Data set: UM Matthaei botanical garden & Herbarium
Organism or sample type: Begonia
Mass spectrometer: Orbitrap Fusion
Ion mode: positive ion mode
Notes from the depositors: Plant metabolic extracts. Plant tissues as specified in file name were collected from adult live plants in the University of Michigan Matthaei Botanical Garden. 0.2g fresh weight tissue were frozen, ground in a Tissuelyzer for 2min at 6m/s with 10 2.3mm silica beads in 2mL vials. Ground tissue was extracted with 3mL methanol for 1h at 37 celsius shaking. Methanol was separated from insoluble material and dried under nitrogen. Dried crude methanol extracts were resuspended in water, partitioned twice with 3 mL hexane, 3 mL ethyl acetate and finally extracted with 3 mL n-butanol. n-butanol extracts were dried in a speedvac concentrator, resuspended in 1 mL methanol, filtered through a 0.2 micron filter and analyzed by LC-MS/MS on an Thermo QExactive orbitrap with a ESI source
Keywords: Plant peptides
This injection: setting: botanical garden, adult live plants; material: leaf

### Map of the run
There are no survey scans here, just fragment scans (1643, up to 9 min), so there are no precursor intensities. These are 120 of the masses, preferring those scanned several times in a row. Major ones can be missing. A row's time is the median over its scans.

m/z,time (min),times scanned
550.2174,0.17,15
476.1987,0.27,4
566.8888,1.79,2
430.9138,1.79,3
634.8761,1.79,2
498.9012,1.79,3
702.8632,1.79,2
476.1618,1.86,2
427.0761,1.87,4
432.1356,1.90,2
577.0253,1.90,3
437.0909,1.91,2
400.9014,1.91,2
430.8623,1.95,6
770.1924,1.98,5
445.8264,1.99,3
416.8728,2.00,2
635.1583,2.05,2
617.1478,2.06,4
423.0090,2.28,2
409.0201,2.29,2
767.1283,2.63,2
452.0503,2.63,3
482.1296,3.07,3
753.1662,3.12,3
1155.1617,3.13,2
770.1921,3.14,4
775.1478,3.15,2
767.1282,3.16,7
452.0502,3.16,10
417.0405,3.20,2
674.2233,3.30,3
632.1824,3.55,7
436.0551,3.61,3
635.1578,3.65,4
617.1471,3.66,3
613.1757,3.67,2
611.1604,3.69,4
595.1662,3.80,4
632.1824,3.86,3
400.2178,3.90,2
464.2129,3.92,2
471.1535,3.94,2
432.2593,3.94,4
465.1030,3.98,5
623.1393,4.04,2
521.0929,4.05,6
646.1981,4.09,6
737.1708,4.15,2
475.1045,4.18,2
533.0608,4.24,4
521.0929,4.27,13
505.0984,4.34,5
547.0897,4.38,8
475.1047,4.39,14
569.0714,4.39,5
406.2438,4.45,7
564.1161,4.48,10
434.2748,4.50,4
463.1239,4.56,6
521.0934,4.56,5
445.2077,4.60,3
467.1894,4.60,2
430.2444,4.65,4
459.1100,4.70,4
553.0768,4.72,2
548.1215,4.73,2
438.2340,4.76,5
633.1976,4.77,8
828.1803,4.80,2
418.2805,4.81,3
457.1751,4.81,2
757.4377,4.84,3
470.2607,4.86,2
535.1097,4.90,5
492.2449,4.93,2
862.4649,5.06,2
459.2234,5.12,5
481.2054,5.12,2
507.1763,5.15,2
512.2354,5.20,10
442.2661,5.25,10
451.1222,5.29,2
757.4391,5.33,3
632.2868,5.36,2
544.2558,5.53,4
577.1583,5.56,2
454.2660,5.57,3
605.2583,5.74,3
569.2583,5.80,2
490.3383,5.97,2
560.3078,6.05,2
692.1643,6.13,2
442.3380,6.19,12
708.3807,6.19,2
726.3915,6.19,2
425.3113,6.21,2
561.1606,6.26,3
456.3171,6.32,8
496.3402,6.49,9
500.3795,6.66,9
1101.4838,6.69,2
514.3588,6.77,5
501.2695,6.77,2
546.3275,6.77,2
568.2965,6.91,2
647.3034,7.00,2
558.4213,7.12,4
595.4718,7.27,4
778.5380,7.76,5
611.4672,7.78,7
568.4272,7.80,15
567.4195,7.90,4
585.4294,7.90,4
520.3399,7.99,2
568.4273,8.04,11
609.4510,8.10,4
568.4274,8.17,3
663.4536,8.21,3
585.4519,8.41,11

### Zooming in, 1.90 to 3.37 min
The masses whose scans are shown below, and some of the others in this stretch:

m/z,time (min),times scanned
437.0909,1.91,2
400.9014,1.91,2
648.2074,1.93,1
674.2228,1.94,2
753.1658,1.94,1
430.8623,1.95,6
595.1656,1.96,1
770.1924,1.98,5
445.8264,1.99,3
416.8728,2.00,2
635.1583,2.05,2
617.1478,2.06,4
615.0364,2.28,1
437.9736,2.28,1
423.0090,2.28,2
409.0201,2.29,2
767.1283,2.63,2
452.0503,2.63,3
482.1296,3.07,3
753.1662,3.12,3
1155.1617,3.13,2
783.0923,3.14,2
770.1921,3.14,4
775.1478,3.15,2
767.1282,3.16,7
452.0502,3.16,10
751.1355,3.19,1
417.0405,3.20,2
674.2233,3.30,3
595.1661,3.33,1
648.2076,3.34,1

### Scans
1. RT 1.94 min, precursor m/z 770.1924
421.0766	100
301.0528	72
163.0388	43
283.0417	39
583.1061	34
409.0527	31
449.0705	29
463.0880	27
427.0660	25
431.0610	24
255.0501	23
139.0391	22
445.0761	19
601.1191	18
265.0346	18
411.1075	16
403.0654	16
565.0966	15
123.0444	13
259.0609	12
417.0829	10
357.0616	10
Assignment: Tentative composition C36H36NO18+. (p = 0.80).
Peak assignments: m/z 123.0444 C7H7O2+ | m/z 139.0391 C7H7O3+ | m/z 163.0388 C9H7O3+ | m/z 255.0501 C11H11O7+ | m/z 259.0609 C14H11O5+ | m/z 265.0346 C12H9O7+ | m/z 357.0616 C18H13O8+ | m/z 403.0654 C19H15O10+ | m/z 411.1075 C22H19O8+ | m/z 417.0829 C20H17O10+ | m/z 421.0766 C19H17O11+ | m/z 427.0660 C21H15O10+ | m/z 431.0610 C20H15O11+ | m/z 445.0761 C21H17O11+ | m/z 449.0705 C20H17O12+ | m/z 463.0880 C21H19O12+ | m/z 565.0966 C28H21O13+ | m/z 601.1191 C28H25O15+

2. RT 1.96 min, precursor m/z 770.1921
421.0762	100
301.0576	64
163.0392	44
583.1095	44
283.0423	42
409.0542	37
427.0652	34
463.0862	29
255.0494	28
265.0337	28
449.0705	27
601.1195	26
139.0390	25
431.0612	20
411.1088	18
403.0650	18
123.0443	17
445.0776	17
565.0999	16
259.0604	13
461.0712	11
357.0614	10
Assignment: Tentative composition C36H36NO18+. (p = 0.80).
Peak assignments: m/z 123.0443 C7H7O2+ | m/z 139.0390 C7H7O3+ | m/z 163.0392 C9H7O3+ | m/z 255.0494 C11H11O7+ | m/z 259.0604 C14H11O5+ | m/z 265.0337 C12H9O7+ | m/z 301.0576 C15H11NO6+• | m/z 357.0614 C18H13O8+ | m/z 403.0650 C19H15O10+ | m/z 409.0542 C21H13O9+ | m/z 411.1088 C22H19O8+ | m/z 421.0762 C19H17O11+ | m/z 427.0652 C21H15O10+ | m/z 431.0612 C20H15O11+ | m/z 445.0776 C21H17O11+ | m/z 449.0705 C20H17O12+ | m/z 461.0712 C21H17O12+ | m/z 463.0862 C21H19O12+ | m/z 565.0999 C28H21O13+ | m/z 583.1095 C28H23O14+ | m/z 601.1195 C28H25O15+

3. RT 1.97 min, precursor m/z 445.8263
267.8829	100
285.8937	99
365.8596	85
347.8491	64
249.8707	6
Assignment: Reads as inorganic or metal-containing ion. (p = 0.80)

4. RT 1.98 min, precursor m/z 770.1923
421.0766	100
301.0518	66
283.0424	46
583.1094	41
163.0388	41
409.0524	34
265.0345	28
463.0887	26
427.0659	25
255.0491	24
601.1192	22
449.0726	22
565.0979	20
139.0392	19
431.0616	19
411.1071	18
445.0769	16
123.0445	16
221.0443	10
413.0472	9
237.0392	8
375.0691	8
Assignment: Tentative composition C36H36NO18+. (p = 0.80).
Peak assignments: m/z 123.0445 C7H7O2+ | m/z 139.0392 C7H7O3+ | m/z 163.0388 C9H7O3+ | m/z 221.0443 C11H9O5+ | m/z 237.0392 C11H9O6+ | m/z 255.0491 C11H11O7+ | m/z 265.0345 C12H9O7+ | m/z 411.1071 C22H19O8+ | m/z 421.0766 C19H17O11+ | m/z 427.0659 C21H15O10+ | m/z 431.0616 C20H15O11+ | m/z 445.0769 C21H17O11+ | m/z 449.0726 C20H17O12+ | m/z 463.0887 C21H19O12+ | m/z 565.0979 C28H21O13+ | m/z 583.1094 C28H23O14+ | m/z 601.1192 C28H25O15+

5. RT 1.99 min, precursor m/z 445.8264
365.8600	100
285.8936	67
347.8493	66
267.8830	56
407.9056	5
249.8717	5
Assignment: Reads as inorganic or metal-containing ion. (p = 0.80)

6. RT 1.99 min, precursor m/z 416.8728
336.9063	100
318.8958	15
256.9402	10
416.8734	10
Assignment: Reads as inorganic or metal-containing ion. (p = 0.80)

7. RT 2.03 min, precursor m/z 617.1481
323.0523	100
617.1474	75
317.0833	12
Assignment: Composition C27H30NaO15+; not identified further. (p = 0.99).
Peak assignments: m/z 317.0833 C11H18NaO9+ | m/z 323.0523 C16H12NaO6+ | m/z 617.1474 C27H30NaO15+ precursor
Candidates for C27H30O15 [M+Na]+, with the chance of each: COc1cc(OC2OCC(O)(COC3OC(CO)C(O)C(O)C3O)C2O)c2c(-c3ccc(O)c(O)c3)cc(=O)oc2c1 0.22 | COc1cc(OC2OC(COC3OCC(O)(CO)C3O)C(O)C(O)C2O)c2c(-c3ccc(O)c(O)c3)cc(=O)oc2c1 0.16 | COc1cc(OC2OC(COC3OCC(O)C(O)C3O)C(O)C(O)C2O)c2c(-c3ccc(O)c(O)c3)cc(=O)oc2c1 0.16 | COc1c(OC2OC(COC3OCC(O)(CO)C3O)C(O)C(O)C2O)cc2occ(-c3ccc(O)cc3)c(=O)c2c1O 0.12 | COc1cc(-c2coc3c(OC4OC(COC5OCC(O)(CO)C5O)C(O)C(O)C4O)c(O)ccc3c2=O)ccc1O 0.04 | other 0.30

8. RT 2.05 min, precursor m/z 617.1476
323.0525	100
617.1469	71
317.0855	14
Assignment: Composition C27H30NaO15+; not identified further. (p = 1.00).
Peak assignments: m/z 317.0855 C11H18NaO9+ | m/z 323.0525 C16H12NaO6+ | m/z 617.1469 C27H30NaO15+ precursor
Candidates for C27H30O15 [M+Na]+, with the chance of each: Tectorigenin 7-O-xylosylglucoside, COc1c(OC2OC(COC3OCC(O)C(O)C3O)C(O)C(O)C2O)cc2occ(-c3ccc(O)cc3)c(=O)c2c1O 0.06 | COc1c(OC2OC(COC3OCC(O)(CO)C3O)C(O)C(O)C2O)cc2occ(-c3ccc(O)cc3)c(=O)c2c1O 0.06 | COc1ccc(-c2cc(=O)c3c(O)c(OC4OC(COC5OCC(O)C(O)C5O)C(O)C(O)C4O)c(O)cc3o2)cc1 0.06 | other 0.82

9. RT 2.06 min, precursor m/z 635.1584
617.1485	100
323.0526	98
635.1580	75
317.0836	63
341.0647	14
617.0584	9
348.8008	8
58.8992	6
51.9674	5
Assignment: Ion C27H32NaO16+, likely [M+Na]+ of C27H32O16; structure open. (p = 0.98).
Peak assignments: m/z 317.0836 C11H18NaO9+ | m/z 323.0526 C16H12NaO6+ | m/z 617.1485 C27H30NaO15+ | m/z 635.1580 C27H32NaO16+ precursor

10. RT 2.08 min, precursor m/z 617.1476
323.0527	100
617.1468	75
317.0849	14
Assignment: Composition C27H30NaO15+; not identified further. (p = 1.00).
Peak assignments: m/z 317.0849 C11H18NaO9+ | m/z 323.0527 C16H12NaO6+ | m/z 617.1468 C27H30NaO15+ precursor
Candidates for C27H30O15 [M+Na]+, with the chance of each: Tectorigenin 7-O-xylosylglucoside, COc1c(OC2OC(COC3OCC(O)C(O)C3O)C(O)C(O)C2O)cc2occ(-c3ccc(O)cc3)c(=O)c2c1O 0.06 | COc1c(OC2OC(COC3OCC(O)(CO)C3O)C(O)C(O)C2O)cc2occ(-c3ccc(O)cc3)c(=O)c2c1O 0.06 | COc1ccc(-c2cc(=O)c3c(O)c(OC4OC(COC5OCC(O)C(O)C5O)C(O)C(O)C4O)c(O)cc3o2)cc1 0.06 | other 0.82

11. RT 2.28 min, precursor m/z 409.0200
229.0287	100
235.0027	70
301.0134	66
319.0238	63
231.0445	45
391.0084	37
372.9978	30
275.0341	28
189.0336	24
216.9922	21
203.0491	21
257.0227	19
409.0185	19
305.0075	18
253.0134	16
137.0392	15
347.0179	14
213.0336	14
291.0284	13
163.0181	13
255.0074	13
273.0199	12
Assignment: Reads as metal adduct ion. (p = 0.76)

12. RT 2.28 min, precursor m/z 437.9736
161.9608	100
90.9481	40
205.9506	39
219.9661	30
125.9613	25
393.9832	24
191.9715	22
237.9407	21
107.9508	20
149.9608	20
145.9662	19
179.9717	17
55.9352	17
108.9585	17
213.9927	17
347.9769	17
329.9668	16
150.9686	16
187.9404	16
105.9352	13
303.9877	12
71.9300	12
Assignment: Reads as inorganic or metal-containing ion. (p = 0.80)

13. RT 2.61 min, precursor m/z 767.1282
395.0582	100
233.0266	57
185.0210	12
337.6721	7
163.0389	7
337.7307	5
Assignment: Composition C30H32NaO22+; not identified further. (p = 0.97). Class: Organooxygen compounds.
Peak assignments: m/z 163.0389 C9H7O3+ | m/z 185.0210 C9H6NaO3+ | m/z 233.0266 C6H10NaO8+ | m/z 395.0582 C15H16NaO11+

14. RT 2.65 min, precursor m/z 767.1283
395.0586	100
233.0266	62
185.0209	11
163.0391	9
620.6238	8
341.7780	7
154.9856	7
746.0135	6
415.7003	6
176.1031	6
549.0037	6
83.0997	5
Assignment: Composition C30H32NaO22+; not identified further. (p = 0.97).
Peak assignments: m/z 163.0391 C9H7O3+ | m/z 185.0209 C9H6NaO3+ | m/z 233.0266 C6H10NaO8+ | m/z 395.0586 C15H16NaO11+

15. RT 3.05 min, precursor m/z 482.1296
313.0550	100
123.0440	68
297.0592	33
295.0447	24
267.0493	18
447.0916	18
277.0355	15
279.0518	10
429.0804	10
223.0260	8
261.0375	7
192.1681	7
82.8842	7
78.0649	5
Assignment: Ion C21H24NO12+, likely [M+NH4]+ of C21H20O12; structure open. (p = 0.98).
Peak assignments: m/z 123.0440 C7H7O2+ | m/z 267.0493 C12H11O7+ | m/z 277.0355 C13H9O7+ | m/z 295.0447 C13H11O8+ | m/z 313.0550 C13H13O9+ | m/z 429.0804 C21H17O10+ | m/z 447.0916 C21H19O11+

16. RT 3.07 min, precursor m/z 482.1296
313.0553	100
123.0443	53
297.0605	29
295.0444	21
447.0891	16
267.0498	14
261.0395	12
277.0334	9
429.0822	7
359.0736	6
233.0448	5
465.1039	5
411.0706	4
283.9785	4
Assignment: Ion C21H24NO12+, likely [M+NH4]+ of C21H20O12; structure open. (p = 0.99).
Peak assignments: m/z 123.0443 C7H7O2+ | m/z 233.0448 C12H9O5+ | m/z 261.0395 C13H9O6+ | m/z 267.0498 C12H11O7+ | m/z 277.0334 C13H9O7+ | m/z 295.0444 C13H11O8+ | m/z 297.0605 C13H13O8+ | m/z 313.0553 C13H13O9+ | m/z 411.0706 C21H15O9+ | m/z 429.0822 C21H17O10+ | m/z 465.1039 C21H21O12+

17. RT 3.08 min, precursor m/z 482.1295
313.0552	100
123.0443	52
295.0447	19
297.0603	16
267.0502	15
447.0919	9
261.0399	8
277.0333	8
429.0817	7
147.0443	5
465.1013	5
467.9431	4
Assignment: Ion C21H24NO12+, likely [M+NH4]+ of C21H20O12; structure open. (p = 0.99). Class: Flavonoids.
Peak assignments: m/z 123.0443 C7H7O2+ | m/z 147.0443 C9H7O2+ | m/z 261.0399 C13H9O6+ | m/z 267.0502 C12H11O7+ | m/z 295.0447 C13H11O8+ | m/z 297.0603 C13H13O8+ | m/z 313.0552 C13H13O9+ | m/z 429.0817 C21H17O10+ | m/z 447.0919 C21H19O11+ | m/z 465.1013 C21H21O12+

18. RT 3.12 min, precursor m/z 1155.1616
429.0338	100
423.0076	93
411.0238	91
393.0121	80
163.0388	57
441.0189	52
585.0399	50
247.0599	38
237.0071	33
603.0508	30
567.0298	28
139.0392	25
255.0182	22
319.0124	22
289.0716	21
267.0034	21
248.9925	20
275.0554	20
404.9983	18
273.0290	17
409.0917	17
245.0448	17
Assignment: Low-mass fragments fit 139.0392 C7H7O3+. No confident formula. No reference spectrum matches.

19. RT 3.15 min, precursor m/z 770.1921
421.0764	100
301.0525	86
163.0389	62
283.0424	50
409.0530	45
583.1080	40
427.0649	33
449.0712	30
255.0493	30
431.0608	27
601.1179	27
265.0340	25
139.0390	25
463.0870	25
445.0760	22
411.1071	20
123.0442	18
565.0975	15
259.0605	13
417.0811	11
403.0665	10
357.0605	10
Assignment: Tentative composition C36H36NO18+. (p = 0.80).
Peak assignments: m/z 123.0442 C7H7O2+ | m/z 139.0390 C7H7O3+ | m/z 163.0389 C9H7O3+ | m/z 255.0493 C11H11O7+ | m/z 259.0605 C14H11O5+ | m/z 265.0340 C12H9O7+ | m/z 357.0605 C18H13O8+ | m/z 403.0665 C19H15O10+ | m/z 411.1071 C22H19O8+ | m/z 417.0811 C20H17O10+ | m/z 421.0764 C19H17O11+ | m/z 427.0649 C21H15O10+ | m/z 431.0608 C20H15O11+ | m/z 445.0760 C21H17O11+ | m/z 449.0712 C20H17O12+ | m/z 463.0870 C21H19O12+ | m/z 565.0975 C28H21O13+ | m/z 583.1080 C28H23O14+ | m/z 601.1179 C28H25O15+

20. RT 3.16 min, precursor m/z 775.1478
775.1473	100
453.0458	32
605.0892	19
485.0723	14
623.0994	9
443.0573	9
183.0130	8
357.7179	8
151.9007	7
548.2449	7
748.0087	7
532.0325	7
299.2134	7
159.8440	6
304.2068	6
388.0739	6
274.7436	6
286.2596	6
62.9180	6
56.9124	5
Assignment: Ion C36H32NaO18+, likely [M+Na]+ of C36H32O18; structure open. Another ion of the same compound would help confirm this. (p = 0.75).
Peak assignments: m/z 183.0130 C4H7O8+ | m/z 443.0573 C19H16NaO11+ | m/z 453.0458 C22H13O11+ | m/z 485.0723 C23H17O12+ | m/z 605.0892 C28H22NaO14+ | m/z 623.0994 C28H24NaO15+ | m/z 775.1473 C36H32NaO18+ precursor

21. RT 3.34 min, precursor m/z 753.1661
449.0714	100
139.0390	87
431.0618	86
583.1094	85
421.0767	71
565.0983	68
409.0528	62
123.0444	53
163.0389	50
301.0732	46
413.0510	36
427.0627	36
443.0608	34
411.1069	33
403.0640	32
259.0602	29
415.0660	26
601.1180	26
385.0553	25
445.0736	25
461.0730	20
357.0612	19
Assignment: Elutes with scan 20, and the two masses fit one molecule, C36H32O18, as [M+Na]+ there and [M+H]+ here. So this ion is probably C36H33O18+.
Peak assignments: m/z 123.0444 C7H7O2+ | m/z 139.0390 C7H7O3+ | m/z 163.0389 C9H7O3+ | m/z 259.0602 C14H11O5+ | m/z 357.0612 C18H13O8+ | m/z 385.0553 C19H13O9+ | m/z 411.1069 C22H19O8+ | m/z 413.0510 C20H13O10+ | m/z 415.0660 C20H15O10+ | m/z 421.0767 C19H17O11+ | m/z 431.0618 C20H15O11+ | m/z 443.0608 C21H15O11+ | m/z 449.0714 C20H17O12+ | m/z 461.0730 C21H17O12+ | m/z 565.0983 C28H21O13+ | m/z 583.1094 C28H23O14+ | m/z 601.1180 C28H25O15+

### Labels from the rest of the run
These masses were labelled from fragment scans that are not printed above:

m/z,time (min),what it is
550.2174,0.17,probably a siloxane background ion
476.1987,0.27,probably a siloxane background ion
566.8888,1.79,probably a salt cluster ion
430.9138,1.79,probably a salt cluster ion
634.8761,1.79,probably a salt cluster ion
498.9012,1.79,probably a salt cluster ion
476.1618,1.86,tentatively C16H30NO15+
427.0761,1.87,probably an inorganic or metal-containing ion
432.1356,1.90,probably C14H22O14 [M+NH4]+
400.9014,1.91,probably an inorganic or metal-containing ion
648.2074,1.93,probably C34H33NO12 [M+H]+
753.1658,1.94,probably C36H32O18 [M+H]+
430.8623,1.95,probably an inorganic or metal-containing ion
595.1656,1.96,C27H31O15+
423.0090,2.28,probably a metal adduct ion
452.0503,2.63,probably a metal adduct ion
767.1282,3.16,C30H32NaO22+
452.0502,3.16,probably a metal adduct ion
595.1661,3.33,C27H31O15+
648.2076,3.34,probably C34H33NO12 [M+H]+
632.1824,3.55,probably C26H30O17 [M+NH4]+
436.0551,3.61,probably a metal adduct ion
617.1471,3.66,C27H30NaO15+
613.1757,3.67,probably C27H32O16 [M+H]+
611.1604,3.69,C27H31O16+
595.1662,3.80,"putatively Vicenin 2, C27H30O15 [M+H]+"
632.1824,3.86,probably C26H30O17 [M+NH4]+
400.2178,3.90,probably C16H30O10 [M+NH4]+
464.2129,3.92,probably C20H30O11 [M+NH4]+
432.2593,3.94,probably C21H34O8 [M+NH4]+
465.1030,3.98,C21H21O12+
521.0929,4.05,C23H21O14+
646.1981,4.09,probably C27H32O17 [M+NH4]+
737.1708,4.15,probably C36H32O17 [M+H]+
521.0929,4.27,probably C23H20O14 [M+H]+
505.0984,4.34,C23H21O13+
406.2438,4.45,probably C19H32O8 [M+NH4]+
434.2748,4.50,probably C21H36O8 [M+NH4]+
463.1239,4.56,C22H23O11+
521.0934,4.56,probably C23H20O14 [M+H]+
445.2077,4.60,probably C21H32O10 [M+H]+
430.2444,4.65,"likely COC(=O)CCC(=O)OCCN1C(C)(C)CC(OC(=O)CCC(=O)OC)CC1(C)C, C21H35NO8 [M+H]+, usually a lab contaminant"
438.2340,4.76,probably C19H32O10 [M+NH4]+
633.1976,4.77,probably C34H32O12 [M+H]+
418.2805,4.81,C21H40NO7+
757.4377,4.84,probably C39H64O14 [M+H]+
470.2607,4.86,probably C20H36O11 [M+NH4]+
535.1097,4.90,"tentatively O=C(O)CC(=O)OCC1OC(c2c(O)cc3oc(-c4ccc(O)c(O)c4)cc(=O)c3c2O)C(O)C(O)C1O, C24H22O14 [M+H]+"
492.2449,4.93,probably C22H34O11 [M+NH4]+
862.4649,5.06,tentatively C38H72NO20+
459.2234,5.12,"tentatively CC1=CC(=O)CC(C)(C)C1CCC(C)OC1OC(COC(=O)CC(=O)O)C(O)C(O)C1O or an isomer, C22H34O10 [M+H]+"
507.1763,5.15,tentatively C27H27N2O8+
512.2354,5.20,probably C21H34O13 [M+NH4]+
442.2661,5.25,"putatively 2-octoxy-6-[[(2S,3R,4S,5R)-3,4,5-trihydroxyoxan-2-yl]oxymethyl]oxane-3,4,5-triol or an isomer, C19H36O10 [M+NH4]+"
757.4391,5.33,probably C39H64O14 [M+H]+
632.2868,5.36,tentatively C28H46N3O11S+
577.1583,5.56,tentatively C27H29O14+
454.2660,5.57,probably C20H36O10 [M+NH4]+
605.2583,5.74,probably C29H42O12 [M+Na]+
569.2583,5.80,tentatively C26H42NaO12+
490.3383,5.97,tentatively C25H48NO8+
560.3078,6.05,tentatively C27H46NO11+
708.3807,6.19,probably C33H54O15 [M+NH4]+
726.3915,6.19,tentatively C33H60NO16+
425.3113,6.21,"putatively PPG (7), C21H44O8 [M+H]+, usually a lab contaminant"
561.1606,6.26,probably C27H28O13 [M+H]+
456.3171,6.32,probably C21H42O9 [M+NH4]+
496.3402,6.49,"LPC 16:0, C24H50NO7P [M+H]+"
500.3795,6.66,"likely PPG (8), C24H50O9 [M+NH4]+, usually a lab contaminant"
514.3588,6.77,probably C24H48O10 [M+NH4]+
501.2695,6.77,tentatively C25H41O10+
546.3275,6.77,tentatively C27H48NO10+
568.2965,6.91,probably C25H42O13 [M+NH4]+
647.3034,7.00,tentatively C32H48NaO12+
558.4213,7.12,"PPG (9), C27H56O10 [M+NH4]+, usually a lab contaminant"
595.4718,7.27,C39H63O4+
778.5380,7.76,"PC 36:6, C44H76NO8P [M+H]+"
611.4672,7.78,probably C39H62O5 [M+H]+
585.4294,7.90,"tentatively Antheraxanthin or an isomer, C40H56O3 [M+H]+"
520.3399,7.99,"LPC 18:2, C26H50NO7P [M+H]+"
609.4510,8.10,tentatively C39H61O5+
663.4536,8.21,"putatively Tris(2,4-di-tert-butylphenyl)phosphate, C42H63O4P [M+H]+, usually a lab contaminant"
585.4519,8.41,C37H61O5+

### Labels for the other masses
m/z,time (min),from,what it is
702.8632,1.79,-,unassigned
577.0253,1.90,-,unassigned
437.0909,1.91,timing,probably [M+Na]+ of the molecule that gives 432.1356 (C14H22O14)
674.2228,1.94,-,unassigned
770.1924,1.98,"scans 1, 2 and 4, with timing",probably [M+NH4]+ of the molecule that gives 753.1658 (C36H32O18)
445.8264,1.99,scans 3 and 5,probably an inorganic or metal-containing ion
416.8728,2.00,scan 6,probably an inorganic or metal-containing ion
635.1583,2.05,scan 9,probably C27H32O16 [M+Na]+
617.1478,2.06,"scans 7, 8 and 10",C27H30NaO15+
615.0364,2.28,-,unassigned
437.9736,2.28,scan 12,probably an inorganic or metal-containing ion
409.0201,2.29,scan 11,probably a metal adduct ion
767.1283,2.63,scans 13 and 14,C30H32NaO22+
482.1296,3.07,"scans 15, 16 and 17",probably C21H20O12 [M+NH4]+
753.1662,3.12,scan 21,probably C36H32O18 [M+H]+
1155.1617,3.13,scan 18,unassigned
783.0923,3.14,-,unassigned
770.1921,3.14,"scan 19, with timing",probably [M+NH4]+ of the molecule that gives 753.1662 (C36H32O18)
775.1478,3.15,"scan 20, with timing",probably [M+Na]+ of the molecule that gives 753.1662 (C36H32O18)
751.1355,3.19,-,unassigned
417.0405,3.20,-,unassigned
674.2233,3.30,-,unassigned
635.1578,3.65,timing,probably [M+Na]+ of the molecule that gives 613.1757 (C27H32O16)
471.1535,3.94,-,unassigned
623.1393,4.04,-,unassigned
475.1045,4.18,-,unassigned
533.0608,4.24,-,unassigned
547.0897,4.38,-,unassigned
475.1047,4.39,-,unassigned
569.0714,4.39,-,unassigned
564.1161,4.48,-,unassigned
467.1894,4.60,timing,probably [M+Na]+ of the molecule that gives 445.2077 (C21H32O10)
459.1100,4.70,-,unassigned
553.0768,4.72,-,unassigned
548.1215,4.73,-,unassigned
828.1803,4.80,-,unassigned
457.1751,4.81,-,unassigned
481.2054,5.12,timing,probably [M+Na]+ of the molecule that gives 459.2234 (C22H34O10)
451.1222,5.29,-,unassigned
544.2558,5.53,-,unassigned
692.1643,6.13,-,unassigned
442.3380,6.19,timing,"probably [M+NH4]+ of the molecule that gives 425.3113 (putatively PPG (7)), usually a lab contaminant"
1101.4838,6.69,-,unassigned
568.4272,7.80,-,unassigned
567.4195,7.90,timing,probably [M+H-H2O]+ of the molecule that gives 585.4294 (tentatively Antheraxanthin or an isomer)
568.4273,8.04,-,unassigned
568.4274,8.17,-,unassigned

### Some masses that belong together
- At 1.90 min, 2 masses probably come from one molecule, C14H22O14: 432.1356 [M+NH4]+ and 437.0909 [M+Na]+.
- At 1.94 min, 2 masses probably come from one molecule, C36H32O18: 753.1658 [M+H]+ and 770.1924 [M+NH4]+.
- At 3.12 min, 3 masses probably come from one molecule, C36H32O18: 753.1662 [M+H]+, 775.1478 [M+Na]+ and 770.1921 [M+NH4]+.
- At 3.67 min, 2 masses probably come from one molecule, C27H32O16: 613.1757 [M+H]+ and 635.1578 [M+Na]+.
- At 4.60 min, 2 masses probably come from one molecule, C21H32O10: 445.2077 [M+H]+ and 467.1894 [M+Na]+.
- At 5.12 min, 2 masses probably come from one molecule, tentatively CC1=CC(=O)CC(C)(C)C1CCC(C)OC1OC(COC(=O)CC(=O)O)C(O)C(O)C1O or an isomer (C22H34O10): 459.2234 [M+H]+ and 481.2054 [M+Na]+.
- At 6.21 min, 2 masses probably come from one molecule, putatively PPG (7) (C21H44O8), usually a lab contaminant: 425.3113 [M+H]+ and 442.3380 [M+NH4]+.
- At 7.90 min, 2 masses probably come from one molecule, tentatively Antheraxanthin or an isomer (C40H56O3): 585.4294 [M+H]+ and 567.4195 [M+H-H2O]+.